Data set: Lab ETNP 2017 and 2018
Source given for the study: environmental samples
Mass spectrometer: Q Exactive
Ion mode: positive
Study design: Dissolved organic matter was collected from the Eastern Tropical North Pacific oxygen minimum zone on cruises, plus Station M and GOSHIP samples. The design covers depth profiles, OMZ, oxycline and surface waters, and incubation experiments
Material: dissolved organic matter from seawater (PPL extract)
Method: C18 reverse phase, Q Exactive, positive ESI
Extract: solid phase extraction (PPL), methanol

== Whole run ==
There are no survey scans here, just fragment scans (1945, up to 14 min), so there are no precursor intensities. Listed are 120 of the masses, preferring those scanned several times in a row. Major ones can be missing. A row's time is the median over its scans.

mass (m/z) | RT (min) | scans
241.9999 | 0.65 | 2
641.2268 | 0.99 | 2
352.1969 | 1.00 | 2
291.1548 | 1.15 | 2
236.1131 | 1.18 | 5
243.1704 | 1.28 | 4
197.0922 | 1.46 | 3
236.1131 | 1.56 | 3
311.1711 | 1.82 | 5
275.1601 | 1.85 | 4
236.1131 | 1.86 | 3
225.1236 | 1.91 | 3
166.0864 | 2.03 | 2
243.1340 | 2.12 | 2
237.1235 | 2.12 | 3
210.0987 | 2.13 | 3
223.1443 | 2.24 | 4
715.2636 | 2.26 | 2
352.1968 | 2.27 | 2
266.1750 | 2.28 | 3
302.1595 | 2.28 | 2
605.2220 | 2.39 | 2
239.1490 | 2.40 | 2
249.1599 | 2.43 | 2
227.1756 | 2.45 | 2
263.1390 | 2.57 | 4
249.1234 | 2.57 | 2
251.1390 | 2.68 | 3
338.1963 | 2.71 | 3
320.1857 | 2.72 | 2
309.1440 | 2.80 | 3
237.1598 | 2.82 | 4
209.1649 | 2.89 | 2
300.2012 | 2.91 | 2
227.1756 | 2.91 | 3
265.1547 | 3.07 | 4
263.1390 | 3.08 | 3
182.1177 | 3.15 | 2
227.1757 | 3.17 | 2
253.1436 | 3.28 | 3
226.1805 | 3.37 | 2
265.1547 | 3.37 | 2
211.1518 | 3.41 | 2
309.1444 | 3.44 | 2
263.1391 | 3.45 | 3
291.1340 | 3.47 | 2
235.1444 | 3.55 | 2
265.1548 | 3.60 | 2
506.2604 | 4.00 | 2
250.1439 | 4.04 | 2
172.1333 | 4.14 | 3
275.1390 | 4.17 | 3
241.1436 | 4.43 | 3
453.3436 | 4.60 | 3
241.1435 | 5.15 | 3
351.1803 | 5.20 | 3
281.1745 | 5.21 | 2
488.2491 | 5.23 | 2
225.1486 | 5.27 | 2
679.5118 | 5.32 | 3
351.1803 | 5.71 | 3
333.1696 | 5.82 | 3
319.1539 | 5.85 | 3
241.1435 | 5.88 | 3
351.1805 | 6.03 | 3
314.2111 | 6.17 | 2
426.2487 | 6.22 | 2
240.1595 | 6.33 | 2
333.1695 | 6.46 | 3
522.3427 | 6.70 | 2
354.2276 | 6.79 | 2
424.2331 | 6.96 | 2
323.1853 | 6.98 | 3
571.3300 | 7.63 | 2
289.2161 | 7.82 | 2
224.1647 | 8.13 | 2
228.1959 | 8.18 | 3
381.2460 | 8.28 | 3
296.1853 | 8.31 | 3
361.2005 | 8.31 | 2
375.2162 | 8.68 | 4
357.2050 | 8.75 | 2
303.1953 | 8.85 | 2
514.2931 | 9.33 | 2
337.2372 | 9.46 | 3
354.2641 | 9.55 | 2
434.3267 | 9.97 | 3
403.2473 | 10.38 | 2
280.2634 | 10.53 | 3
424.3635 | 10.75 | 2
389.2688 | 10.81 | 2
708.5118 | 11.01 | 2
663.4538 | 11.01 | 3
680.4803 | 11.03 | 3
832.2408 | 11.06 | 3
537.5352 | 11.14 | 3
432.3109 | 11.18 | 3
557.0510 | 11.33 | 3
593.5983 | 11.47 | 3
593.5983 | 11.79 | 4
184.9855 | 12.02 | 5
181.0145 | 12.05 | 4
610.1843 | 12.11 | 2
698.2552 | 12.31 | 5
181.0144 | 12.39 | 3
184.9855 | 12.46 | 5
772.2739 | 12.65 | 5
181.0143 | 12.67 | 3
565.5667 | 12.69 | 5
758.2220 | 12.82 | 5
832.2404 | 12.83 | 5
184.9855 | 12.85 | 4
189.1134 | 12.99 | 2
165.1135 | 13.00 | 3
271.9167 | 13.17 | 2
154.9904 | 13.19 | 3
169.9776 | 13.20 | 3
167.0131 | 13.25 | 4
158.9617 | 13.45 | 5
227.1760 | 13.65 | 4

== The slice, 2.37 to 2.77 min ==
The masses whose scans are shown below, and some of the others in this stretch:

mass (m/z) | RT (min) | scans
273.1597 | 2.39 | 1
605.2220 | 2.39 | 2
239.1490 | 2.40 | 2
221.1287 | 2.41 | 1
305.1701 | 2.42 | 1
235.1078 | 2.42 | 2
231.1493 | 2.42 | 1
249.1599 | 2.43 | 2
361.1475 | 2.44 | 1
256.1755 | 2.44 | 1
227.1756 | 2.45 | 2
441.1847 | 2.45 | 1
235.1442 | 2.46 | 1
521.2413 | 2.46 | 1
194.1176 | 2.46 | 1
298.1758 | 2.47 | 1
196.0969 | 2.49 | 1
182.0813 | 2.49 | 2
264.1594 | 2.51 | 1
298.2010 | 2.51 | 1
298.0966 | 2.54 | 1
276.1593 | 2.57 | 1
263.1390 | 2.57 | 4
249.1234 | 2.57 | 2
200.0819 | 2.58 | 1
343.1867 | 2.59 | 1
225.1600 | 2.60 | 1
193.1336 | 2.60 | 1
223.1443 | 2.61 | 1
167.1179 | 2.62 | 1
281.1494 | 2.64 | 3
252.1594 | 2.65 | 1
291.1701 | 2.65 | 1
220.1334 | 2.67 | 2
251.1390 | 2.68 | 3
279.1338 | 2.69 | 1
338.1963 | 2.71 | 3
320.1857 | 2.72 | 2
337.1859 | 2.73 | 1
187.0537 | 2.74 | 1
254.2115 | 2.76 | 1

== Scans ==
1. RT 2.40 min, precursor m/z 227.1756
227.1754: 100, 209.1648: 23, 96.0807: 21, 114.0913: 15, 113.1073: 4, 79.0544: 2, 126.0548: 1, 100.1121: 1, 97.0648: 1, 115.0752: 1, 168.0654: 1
Ion formula C12H23N2O2+; adduct and structure open.
Peaks: 79.0544 C6H7+ | 96.0807 C6H10N+ | 97.0648 C6H9O+ | 100.1121 C6H14N+ | 113.1073 C6H13N2+ | 114.0913 C6H12NO+ | 115.0752 C6H11O2+ | 126.0548 C6H8NO2+ | 209.1648 C12H21N2O+ (loss of H2O) | 227.1754 C12H23N2O2+ precursor

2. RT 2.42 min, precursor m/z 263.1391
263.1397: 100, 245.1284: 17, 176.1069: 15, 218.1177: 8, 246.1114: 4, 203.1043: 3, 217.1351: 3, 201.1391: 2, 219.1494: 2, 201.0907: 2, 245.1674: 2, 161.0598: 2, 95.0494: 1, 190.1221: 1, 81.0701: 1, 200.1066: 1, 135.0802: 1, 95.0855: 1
Ion formula C14H19N2O3+; adduct and structure open.
Peaks: 81.0701 C6H9+ | 95.0494 C6H7O+ | 95.0855 C7H11+ | 135.0802 C9H11O+ | 161.0598 C10H9O2+ | 176.1069 C11H14NO+ (loss of C3H5NO2) | 190.1221 C12H16NO+ (loss of C2H3NO2) | 200.1066 C13H14NO+ (loss of CH5NO2) | 201.0907 C13H13O2+ (loss of CH6N2O) | 201.1391 C13H17N2+ (loss of CH2O3) | 218.1177 C13H16NO2+ (loss of CH3NO) | 219.1494 C13H19N2O+ (loss of CO2) | 245.1284 C14H17N2O2+ (loss of H2O) | 263.1397 C14H19N2O3+ precursor

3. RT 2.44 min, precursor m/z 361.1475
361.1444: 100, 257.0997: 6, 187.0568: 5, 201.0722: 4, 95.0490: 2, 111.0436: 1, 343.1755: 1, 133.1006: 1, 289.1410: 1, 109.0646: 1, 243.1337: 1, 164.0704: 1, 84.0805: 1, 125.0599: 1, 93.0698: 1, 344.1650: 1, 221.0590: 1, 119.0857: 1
Small ions: 125.0599 C7H9O2+, 119.0857 C9H11+, 109.0646 C7H9O+, 95.0490 C6H7O+, 93.0698 C7H9+, 84.0805 C5H10N+. Often a marker: 84.0805 (lysine or pipecolate immonium); isomers are possible. No confident formula. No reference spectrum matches.

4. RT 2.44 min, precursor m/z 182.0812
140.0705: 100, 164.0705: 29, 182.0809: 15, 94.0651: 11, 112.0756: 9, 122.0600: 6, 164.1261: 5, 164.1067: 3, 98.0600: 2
Ion formula C9H12NO3+; adduct and structure open.
Peaks: 94.0651 C6H8N+ (loss of C3H4O3) | 112.0756 C6H10NO+ (loss of C3H2O2) | 122.0600 C7H8NO+ (loss of C2H4O2) | 140.0705 C7H10NO2+ (loss of C2H2O) | 164.0705 C9H10NO2+ (loss of H2O) | 182.0809 C9H12NO3+ precursor

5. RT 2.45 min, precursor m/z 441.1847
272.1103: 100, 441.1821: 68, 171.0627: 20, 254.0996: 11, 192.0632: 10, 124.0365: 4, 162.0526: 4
No confident formula. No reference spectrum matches.

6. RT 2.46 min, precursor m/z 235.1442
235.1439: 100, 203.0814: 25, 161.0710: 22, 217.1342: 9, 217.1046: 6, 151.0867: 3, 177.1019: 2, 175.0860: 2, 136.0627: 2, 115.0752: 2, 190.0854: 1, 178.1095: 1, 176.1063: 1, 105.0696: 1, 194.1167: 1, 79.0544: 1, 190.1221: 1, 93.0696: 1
Ion formula C13H19N2O2+; adduct and structure open.
Peaks: 79.0544 C6H7+ | 105.0696 C8H9+ | 115.0752 C6H11O2+ | 151.0867 C8H11N2O+ (loss of C5H8O) | 161.0710 C9H9N2O+ (loss of C4H10O) | 175.0860 C10H11N2O+ (loss of C3H8O) | 176.1063 C11H14NO+ (loss of C2H5NO) | 177.1019 C10H13N2O+ (loss of C3H6O) | 190.0854 C11H12NO2+ (loss of C2H7N) | 194.1167 C11H16NO2+ (loss of C2H3N) | 217.1342 C13H17N2O+ (loss of H2O) | 235.1439 C13H19N2O2+ precursor

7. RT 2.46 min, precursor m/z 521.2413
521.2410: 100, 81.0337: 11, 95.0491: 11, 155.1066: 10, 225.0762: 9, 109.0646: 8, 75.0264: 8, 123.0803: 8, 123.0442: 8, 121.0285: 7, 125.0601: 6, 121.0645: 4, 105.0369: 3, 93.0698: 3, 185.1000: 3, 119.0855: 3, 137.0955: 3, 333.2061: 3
Small ions: 155.1066 C9H15O2+, 125.0601 C7H9O2+, 123.0803 C8H11O+, 123.0442 C7H7O2+, 119.0855 C9H11+, 109.0646 C7H9O+, 95.0491 C6H7O+, 93.0698 C7H9+, 81.0337 C5H5O+. Tentative formulas, best first: C24H41O10S+, score 0.17. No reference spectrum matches.

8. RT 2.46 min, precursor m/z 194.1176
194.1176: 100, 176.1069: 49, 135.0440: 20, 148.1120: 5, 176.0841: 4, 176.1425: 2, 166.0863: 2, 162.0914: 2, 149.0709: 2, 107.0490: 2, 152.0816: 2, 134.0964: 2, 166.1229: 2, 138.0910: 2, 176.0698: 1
C11H16NO2+; most likely C11H15NO2 as [M+H]+. No structure assigned.
Peaks: 135.0440 C8H7O2+ (loss of C3H9N) | 148.1120 C10H14N+ (loss of CH2O2) | 162.0914 C10H12NO+ (loss of CH4O) | 166.0863 C9H12NO2+ (loss of C2H4) | 176.1069 C11H14NO+ (loss of H2O) | 194.1176 C11H16NO2+ precursor

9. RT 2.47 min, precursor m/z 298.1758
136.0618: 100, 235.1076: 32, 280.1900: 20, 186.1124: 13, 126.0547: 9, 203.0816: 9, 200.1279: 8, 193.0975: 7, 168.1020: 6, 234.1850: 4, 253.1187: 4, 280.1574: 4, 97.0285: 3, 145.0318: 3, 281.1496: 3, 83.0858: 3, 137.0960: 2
Tentative composition C14H24N3O4+.

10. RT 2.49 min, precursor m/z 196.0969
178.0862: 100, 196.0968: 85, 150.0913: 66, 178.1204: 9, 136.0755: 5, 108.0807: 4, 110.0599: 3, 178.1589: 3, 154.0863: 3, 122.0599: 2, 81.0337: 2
Ion formula C10H14NO3+; adduct and structure open.
Peaks: 136.0755 C8H10NO+ (loss of C2H4O2) | 150.0913 C9H12NO+ (loss of CH2O2) | 178.0862 C10H12NO2+ (loss of H2O) | 196.0968 C10H14NO3+ precursor

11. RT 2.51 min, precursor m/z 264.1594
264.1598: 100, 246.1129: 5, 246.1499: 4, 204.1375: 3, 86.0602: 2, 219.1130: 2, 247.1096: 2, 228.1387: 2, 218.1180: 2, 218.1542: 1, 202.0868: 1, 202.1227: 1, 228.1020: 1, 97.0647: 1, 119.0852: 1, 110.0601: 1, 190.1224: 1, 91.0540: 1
C15H22NO3+; most likely C15H21NO3 as [M+H]+. No structure assigned.
Peaks: 86.0602 C4H8NO+ | 91.0540 C7H7+ | 97.0647 C6H9O+ | 110.0601 C6H8NO+ | 119.0852 C9H11+ | 190.1224 C12H16NO+ (loss of C3H6O2) | 202.0868 C12H12NO2+ | 202.1227 C13H16NO+ (loss of C2H6O2) | 204.1375 C13H18NO+ (loss of C2H4O2) | 218.1180 C13H16NO2+ (loss of C2H6O) | 218.1542 C14H20NO+ (loss of CH2O2) | 228.1387 C15H18NO+ (loss of 2 H2O) | 246.1499 C15H20NO2+ (loss of H2O) | 264.1598 C15H22NO3+ precursor

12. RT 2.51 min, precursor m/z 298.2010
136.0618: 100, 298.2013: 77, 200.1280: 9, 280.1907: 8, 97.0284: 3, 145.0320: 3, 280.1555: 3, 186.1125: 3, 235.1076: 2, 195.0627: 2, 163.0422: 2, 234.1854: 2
Tentative composition C16H28NO4+. A better scan would help confirm this.

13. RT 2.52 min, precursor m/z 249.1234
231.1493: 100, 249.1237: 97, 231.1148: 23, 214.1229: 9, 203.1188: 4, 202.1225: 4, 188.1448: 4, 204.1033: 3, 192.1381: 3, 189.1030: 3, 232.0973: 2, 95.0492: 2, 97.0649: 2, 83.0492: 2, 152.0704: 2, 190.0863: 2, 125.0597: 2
Tentative composition C13H17N2O3+.

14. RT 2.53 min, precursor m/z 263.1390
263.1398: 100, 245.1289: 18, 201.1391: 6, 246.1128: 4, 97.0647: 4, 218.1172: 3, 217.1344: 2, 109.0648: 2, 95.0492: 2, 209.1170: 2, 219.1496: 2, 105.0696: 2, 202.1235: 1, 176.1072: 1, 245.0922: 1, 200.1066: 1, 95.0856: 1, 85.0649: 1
Ion formula C14H19N2O3+; adduct and structure open.
Peaks: 85.0649 C5H9O+ | 95.0492 C6H7O+ | 95.0856 C7H11+ | 97.0647 C6H9O+ | 105.0696 C8H9+ | 109.0648 C7H9O+ | 176.1072 C11H14NO+ (loss of C3H5NO2) | 200.1066 C13H14NO+ (loss of CH5NO2) | 201.1391 C13H17N2+ (loss of CH2O3) | 202.1235 C13H16NO+ (loss of CH3NO2) | 209.1170 C12H17O3+ (loss of C2H2N2) | 217.1344 C13H17N2O+ (loss of CH2O2) | 218.1172 C13H16NO2+ (loss of CH3NO) | 219.1496 C13H19N2O+ (loss of CO2) | 245.1289 C14H17N2O2+ (loss of H2O) | 246.1128 C14H16NO3+ (loss of NH3) | 263.1398 C14H19N2O3+ precursor

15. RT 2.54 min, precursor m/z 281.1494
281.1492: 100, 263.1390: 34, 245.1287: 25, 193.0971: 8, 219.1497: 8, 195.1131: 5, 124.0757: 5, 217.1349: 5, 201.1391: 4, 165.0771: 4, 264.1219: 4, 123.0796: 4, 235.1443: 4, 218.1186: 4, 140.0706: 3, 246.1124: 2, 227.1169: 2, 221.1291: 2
Ion formula C14H21N2O4+; adduct and structure open.
Peaks: 123.0796 C8H11O+ | 124.0757 C7H10NO+ | 140.0706 C7H10NO2+ | 193.0971 C10H13N2O2+ (loss of C4H8O2) | 195.1131 C10H15N2O2+ (loss of C4H6O2) | 201.1391 C13H17N2+ (loss of CH4O4) | 219.1497 C13H19N2O+ (loss of CH2O3) | 221.1291 C12H17N2O2+ (loss of C2H4O2) | 235.1443 C13H19N2O2+ (loss of CH2O2) | 245.1287 C14H17N2O2+ (loss of 2 H2O) | 246.1124 C14H16NO3+ (loss of H2O + NH3) | 263.1390 C14H19N2O3+ (loss of H2O) | 264.1219 C14H18NO4+ (loss of NH3) | 281.1492 C14H21N2O4+ precursor

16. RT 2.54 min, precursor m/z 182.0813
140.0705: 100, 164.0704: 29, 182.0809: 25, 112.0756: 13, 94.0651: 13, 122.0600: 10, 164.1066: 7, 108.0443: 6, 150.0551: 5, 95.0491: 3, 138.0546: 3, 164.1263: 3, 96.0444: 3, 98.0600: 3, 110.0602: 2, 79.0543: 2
Ion formula C9H12NO3+; adduct and structure open.
Peaks: 94.0651 C6H8N+ (loss of C3H4O3) | 108.0443 C6H6NO+ (loss of C3H6O2) | 112.0756 C6H10NO+ (loss of C3H2O2) | 122.0600 C7H8NO+ (loss of C2H4O2) | 140.0705 C7H10NO2+ (loss of C2H2O) | 150.0551 C8H8NO2+ (loss of CH4O) | 164.0704 C9H10NO2+ (loss of H2O) | 182.0809 C9H12NO3+ precursor

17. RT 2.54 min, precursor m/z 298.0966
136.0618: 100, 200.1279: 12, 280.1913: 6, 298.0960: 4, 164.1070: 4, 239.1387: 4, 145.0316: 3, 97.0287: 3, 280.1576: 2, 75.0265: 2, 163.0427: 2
Tentative: 5'-methylthioadenosine (C11H15N5O3S, [M+H]+), CSCC1OC(n2cnc3c(N)ncnc32)C(O)C1O, or a close isomer. Compound class: Nucleosides, nucleotides, and analogues / 5-deoxyribonucleosides.
Peaks: 75.0265 C3H7S+ | 97.0287 C5H5O2+ | 136.0618 C5H6N5+ | 145.0316 C6H9O2S+ | 163.0427 C6H11O3S+ | 298.0960 C11H16N5O3S+ precursor

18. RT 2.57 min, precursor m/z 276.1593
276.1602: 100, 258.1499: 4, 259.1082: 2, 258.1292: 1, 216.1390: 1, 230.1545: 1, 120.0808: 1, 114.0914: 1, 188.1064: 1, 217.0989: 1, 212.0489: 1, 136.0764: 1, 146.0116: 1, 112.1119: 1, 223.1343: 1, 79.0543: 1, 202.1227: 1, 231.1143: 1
Tentative composition C16H22NO3+.
Ranked candidates for C16H21NO3 [M+H]+: Annotine, CC12CC34C5CCCN3CC=CC4(O)C1CC5OC2=O 0.30 | O=C1CC2=C(CCCN3CCC4=CCC(O)CC423)CO1 0.03 | something else 0.67
Peaks: 79.0543 C6H7+ | 112.1119 C7H14N+ | 114.0914 C6H12NO+ | 120.0808 C8H10N+ | 136.0764 C8H10NO+ | 188.1064 C12H14NO+ (loss of C4H8O2) | 202.1227 C13H16NO+ (loss of C3H6O2) | 216.1390 C14H18NO+ (loss of C2H4O2) | 230.1545 C15H20NO+ (loss of CH2O2) | 258.1499 C16H20NO2+ (loss of H2O) | 276.1602 C16H22NO3+ precursor

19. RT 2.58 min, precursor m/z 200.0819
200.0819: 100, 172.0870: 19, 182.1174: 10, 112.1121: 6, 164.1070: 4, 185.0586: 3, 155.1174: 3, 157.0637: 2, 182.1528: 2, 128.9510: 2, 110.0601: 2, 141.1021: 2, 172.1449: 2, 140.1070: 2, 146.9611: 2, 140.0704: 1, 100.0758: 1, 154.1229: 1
C11H10N3O+; most likely C11H9N3O as [M+H]+. No structure assigned.

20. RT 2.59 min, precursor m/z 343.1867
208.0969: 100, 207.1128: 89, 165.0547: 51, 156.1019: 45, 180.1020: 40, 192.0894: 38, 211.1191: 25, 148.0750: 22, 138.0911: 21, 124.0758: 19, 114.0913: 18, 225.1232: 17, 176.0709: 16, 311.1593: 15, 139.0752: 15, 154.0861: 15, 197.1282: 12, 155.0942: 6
Tentative composition C16H27N2O6+.
Peaks: 114.0913 C6H12NO+ | 124.0758 C7H10NO+ | 138.0911 C8H12NO+ | 139.0752 C8H11O2+ | 148.0750 C9H10NO+ | 154.0861 C8H12NO2+ | 156.1019 C8H14NO2+ | 165.0547 C9H9O3+ | 176.0709 C10H10NO2+ | 180.1020 C10H14NO2+ | 192.0894 C10H12N2O2+• | 197.1282 C10H17N2O2+ | 207.1128 C11H15N2O2+ | 208.0969 C11H14NO3+ | 225.1232 C11H17N2O3+ | 311.1593 C15H23N2O5+ (loss of CH4O)

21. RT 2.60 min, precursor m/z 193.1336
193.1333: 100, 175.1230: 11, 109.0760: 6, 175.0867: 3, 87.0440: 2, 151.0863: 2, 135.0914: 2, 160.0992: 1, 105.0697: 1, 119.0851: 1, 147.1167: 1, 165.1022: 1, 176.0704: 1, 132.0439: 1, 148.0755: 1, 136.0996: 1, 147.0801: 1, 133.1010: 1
Ion formula C11H17N2O+; adduct and structure open.
Peaks: 105.0697 C8H9+ (loss of C3H8N2O) | 109.0760 C6H9N2+ (loss of C5H8O) | 119.0851 C9H11+ (loss of C2H6N2O) | 135.0914 C8H11N2+ (loss of C3H6O) | 147.0801 C10H11O+ (loss of CH6N2) | 148.0755 C9H10NO+ (loss of C2H7N) | 151.0863 C8H11N2O+ (loss of C3H6) | 160.0992 C10H12N2+• | 165.1022 C9H13N2O+ (loss of C2H4) | 175.1230 C11H15N2+ (loss of H2O) | 193.1333 C11H17N2O+ precursor

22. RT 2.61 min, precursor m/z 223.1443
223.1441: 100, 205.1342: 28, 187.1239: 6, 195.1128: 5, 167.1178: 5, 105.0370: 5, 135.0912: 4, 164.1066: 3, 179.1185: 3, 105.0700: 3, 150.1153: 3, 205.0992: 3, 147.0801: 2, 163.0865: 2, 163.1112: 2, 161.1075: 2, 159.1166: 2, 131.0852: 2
Ion formula C12H19N2O2+; adduct and structure open.
Peaks: 105.0700 C8H9+ | 131.0852 C10H11+ (loss of C2H8N2O2) | 135.0912 C8H11N2+ (loss of C4H8O2) | 147.0801 C10H11O+ (loss of C2H8N2O) | 150.1153 C9H14N2+• | 161.1075 C10H13N2+ (loss of C2H6O2) | 163.0865 C9H11N2O+ (loss of C3H8O) | 163.1112 C11H15O+ (loss of CH4N2O) | 164.1066 C10H14NO+ (loss of C2H5NO) | 167.1178 C9H15N2O+ (loss of C3H4O) | 179.1185 C10H15N2O+ (loss of C2H4O) | 187.1239 C12H15N2+ (loss of 2 H2O) | 195.1128 C10H15N2O2+ (loss of C2H4) | 205.1342 C12H17N2O+ (loss of H2O) | 223.1441 C12H19N2O2+ precursor

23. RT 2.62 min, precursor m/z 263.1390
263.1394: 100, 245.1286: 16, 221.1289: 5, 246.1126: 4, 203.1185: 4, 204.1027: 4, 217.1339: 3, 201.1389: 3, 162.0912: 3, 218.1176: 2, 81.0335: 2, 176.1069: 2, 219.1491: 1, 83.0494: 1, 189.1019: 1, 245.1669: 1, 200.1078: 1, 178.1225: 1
Ion formula C14H19N2O3+; adduct and structure open.
Peaks: 81.0335 C5H5O+ | 83.0494 C5H7O+ | 162.0912 C10H12NO+ | 176.1069 C11H14NO+ (loss of C3H5NO2) | 178.1225 C11H16NO+ (loss of C3H3NO2) | 189.1019 C11H13N2O+ (loss of C3H6O2) | 200.1078 C13H14NO+ (loss of CH5NO2) | 201.1389 C13H17N2+ (loss of CH2O3) | 203.1185 C12H15N2O+ (loss of C2H4O2) | 204.1027 C12H14NO2+ (loss of C2H5NO) | 217.1339 C13H17N2O+ (loss of CH2O2) | 218.1176 C13H16NO2+ (loss of CH3NO) | 219.1491 C13H19N2O+ (loss of CO2) | 221.1289 C12H17N2O2+ (loss of C2H2O) | 245.1286 C14H17N2O2+ (loss of H2O) | 246.1126 C14H16NO3+ (loss of NH3) | 263.1394 C14H19N2O3+ precursor

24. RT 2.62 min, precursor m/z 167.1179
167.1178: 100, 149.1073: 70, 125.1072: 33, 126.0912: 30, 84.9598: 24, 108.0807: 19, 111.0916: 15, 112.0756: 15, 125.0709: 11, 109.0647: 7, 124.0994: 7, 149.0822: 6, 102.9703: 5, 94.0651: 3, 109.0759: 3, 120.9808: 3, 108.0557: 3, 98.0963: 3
Ion formula C9H15N2O+; adduct and structure open.
Peaks: 94.0651 C6H8N+ (loss of C3H7NO) | 98.0963 C6H12N+ (loss of C3H3NO) | 108.0807 C7H10N+ (loss of C2H5NO) | 109.0647 C7H9O+ (loss of C2H6N2) | 109.0759 C6H9N2+ (loss of C3H6O) | 111.0916 C6H11N2+ (loss of C3H4O) | 112.0756 C6H10NO+ (loss of C3H5N) | 125.0709 C6H9N2O+ (loss of C3H6) | 125.1072 C7H13N2+ (loss of C2H2O) | 126.0912 C7H12NO+ (loss of C2H3N) | 149.1073 C9H13N2+ (loss of H2O) | 167.1178 C9H15N2O+ precursor

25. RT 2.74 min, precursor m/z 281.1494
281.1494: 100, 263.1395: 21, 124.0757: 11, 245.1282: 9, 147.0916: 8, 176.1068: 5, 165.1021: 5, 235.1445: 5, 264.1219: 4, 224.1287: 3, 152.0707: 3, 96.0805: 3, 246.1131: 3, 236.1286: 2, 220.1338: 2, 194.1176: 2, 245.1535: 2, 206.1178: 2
Ion formula C14H21N2O4+; adduct and structure open.
Peaks: 96.0805 C6H10N+ | 124.0757 C7H10NO+ | 147.0916 C9H11N2+ | 152.0707 C8H10NO2+ | 165.1021 C9H13N2O+ | 176.1068 C11H14NO+ | 194.1176 C11H16NO2+ (loss of C3H5NO2) | 206.1178 C12H16NO2+ (loss of C2H5NO2) | 220.1338 C13H18NO2+ (loss of CH3NO2) | 224.1287 C12H18NO3+ (loss of C2H3NO) | 235.1445 C13H19N2O2+ (loss of CH2O2) | 236.1286 C13H18NO3+ (loss of CH3NO) | 245.1282 C14H17N2O2+ (loss of 2 H2O) | 246.1131 C14H16NO3+ (loss of H2O + NH3) | 263.1395 C14H19N2O3+ (loss of H2O) | 264.1219 C14H18NO4+ (loss of NH3) | 281.1494 C14H21N2O4+ precursor

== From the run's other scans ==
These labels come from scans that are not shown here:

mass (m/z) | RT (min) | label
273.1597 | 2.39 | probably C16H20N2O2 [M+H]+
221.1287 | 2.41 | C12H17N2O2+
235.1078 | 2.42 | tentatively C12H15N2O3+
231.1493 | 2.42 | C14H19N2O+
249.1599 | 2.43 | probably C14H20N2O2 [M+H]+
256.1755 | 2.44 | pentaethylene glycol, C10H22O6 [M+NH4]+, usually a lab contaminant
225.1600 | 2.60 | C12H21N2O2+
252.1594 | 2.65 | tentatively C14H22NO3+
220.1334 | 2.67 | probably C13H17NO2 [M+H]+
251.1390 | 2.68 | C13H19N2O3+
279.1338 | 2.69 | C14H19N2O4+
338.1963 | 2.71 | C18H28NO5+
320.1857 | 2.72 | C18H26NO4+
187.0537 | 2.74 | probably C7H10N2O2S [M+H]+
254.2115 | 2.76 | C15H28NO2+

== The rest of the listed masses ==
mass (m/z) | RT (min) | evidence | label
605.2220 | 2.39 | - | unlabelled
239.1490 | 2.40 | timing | probably [M+H]+ of the molecule that gives 256.1755 (pentaethylene glycol), usually a lab contaminant
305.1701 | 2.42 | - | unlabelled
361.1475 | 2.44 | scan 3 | unlabelled
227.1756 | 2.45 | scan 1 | C12H23N2O2+
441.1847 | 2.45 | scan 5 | unlabelled
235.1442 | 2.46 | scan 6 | C13H19N2O2+
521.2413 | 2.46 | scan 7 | unlabelled
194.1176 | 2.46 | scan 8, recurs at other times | probably C11H15NO2 [M+H]+ (perhaps background, or a peak's tail)
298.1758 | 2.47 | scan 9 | tentatively C14H24N3O4+
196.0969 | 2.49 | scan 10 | C10H14NO3+
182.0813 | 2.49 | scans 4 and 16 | C9H12NO3+
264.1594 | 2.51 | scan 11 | probably C15H21NO3 [M+H]+
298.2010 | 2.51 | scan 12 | tentatively C16H28NO4+
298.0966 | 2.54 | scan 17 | tentatively 5'-methylthioadenosine or an isomer, C11H15N5O3S [M+H]+
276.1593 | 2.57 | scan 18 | tentatively C16H22NO3+
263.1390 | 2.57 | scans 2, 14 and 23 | C14H19N2O3+
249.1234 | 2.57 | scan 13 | tentatively C13H17N2O3+
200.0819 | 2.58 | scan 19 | probably C11H9N3O [M+H]+
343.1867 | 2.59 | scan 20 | tentatively C16H27N2O6+
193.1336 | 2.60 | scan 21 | C11H17N2O+
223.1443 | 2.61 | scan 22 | C12H19N2O2+
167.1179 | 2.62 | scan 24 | C9H15N2O+
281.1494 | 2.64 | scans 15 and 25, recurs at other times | C14H21N2O4+ (perhaps background, or a peak's tail)
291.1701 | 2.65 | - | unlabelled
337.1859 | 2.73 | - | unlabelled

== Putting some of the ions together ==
- At 2.44 min, 2 masses probably come from one molecule, pentaethylene glycol (C10H22O6), usually a lab contaminant: 256.1755 [M+NH4]+ and 239.1490 [M+H]+.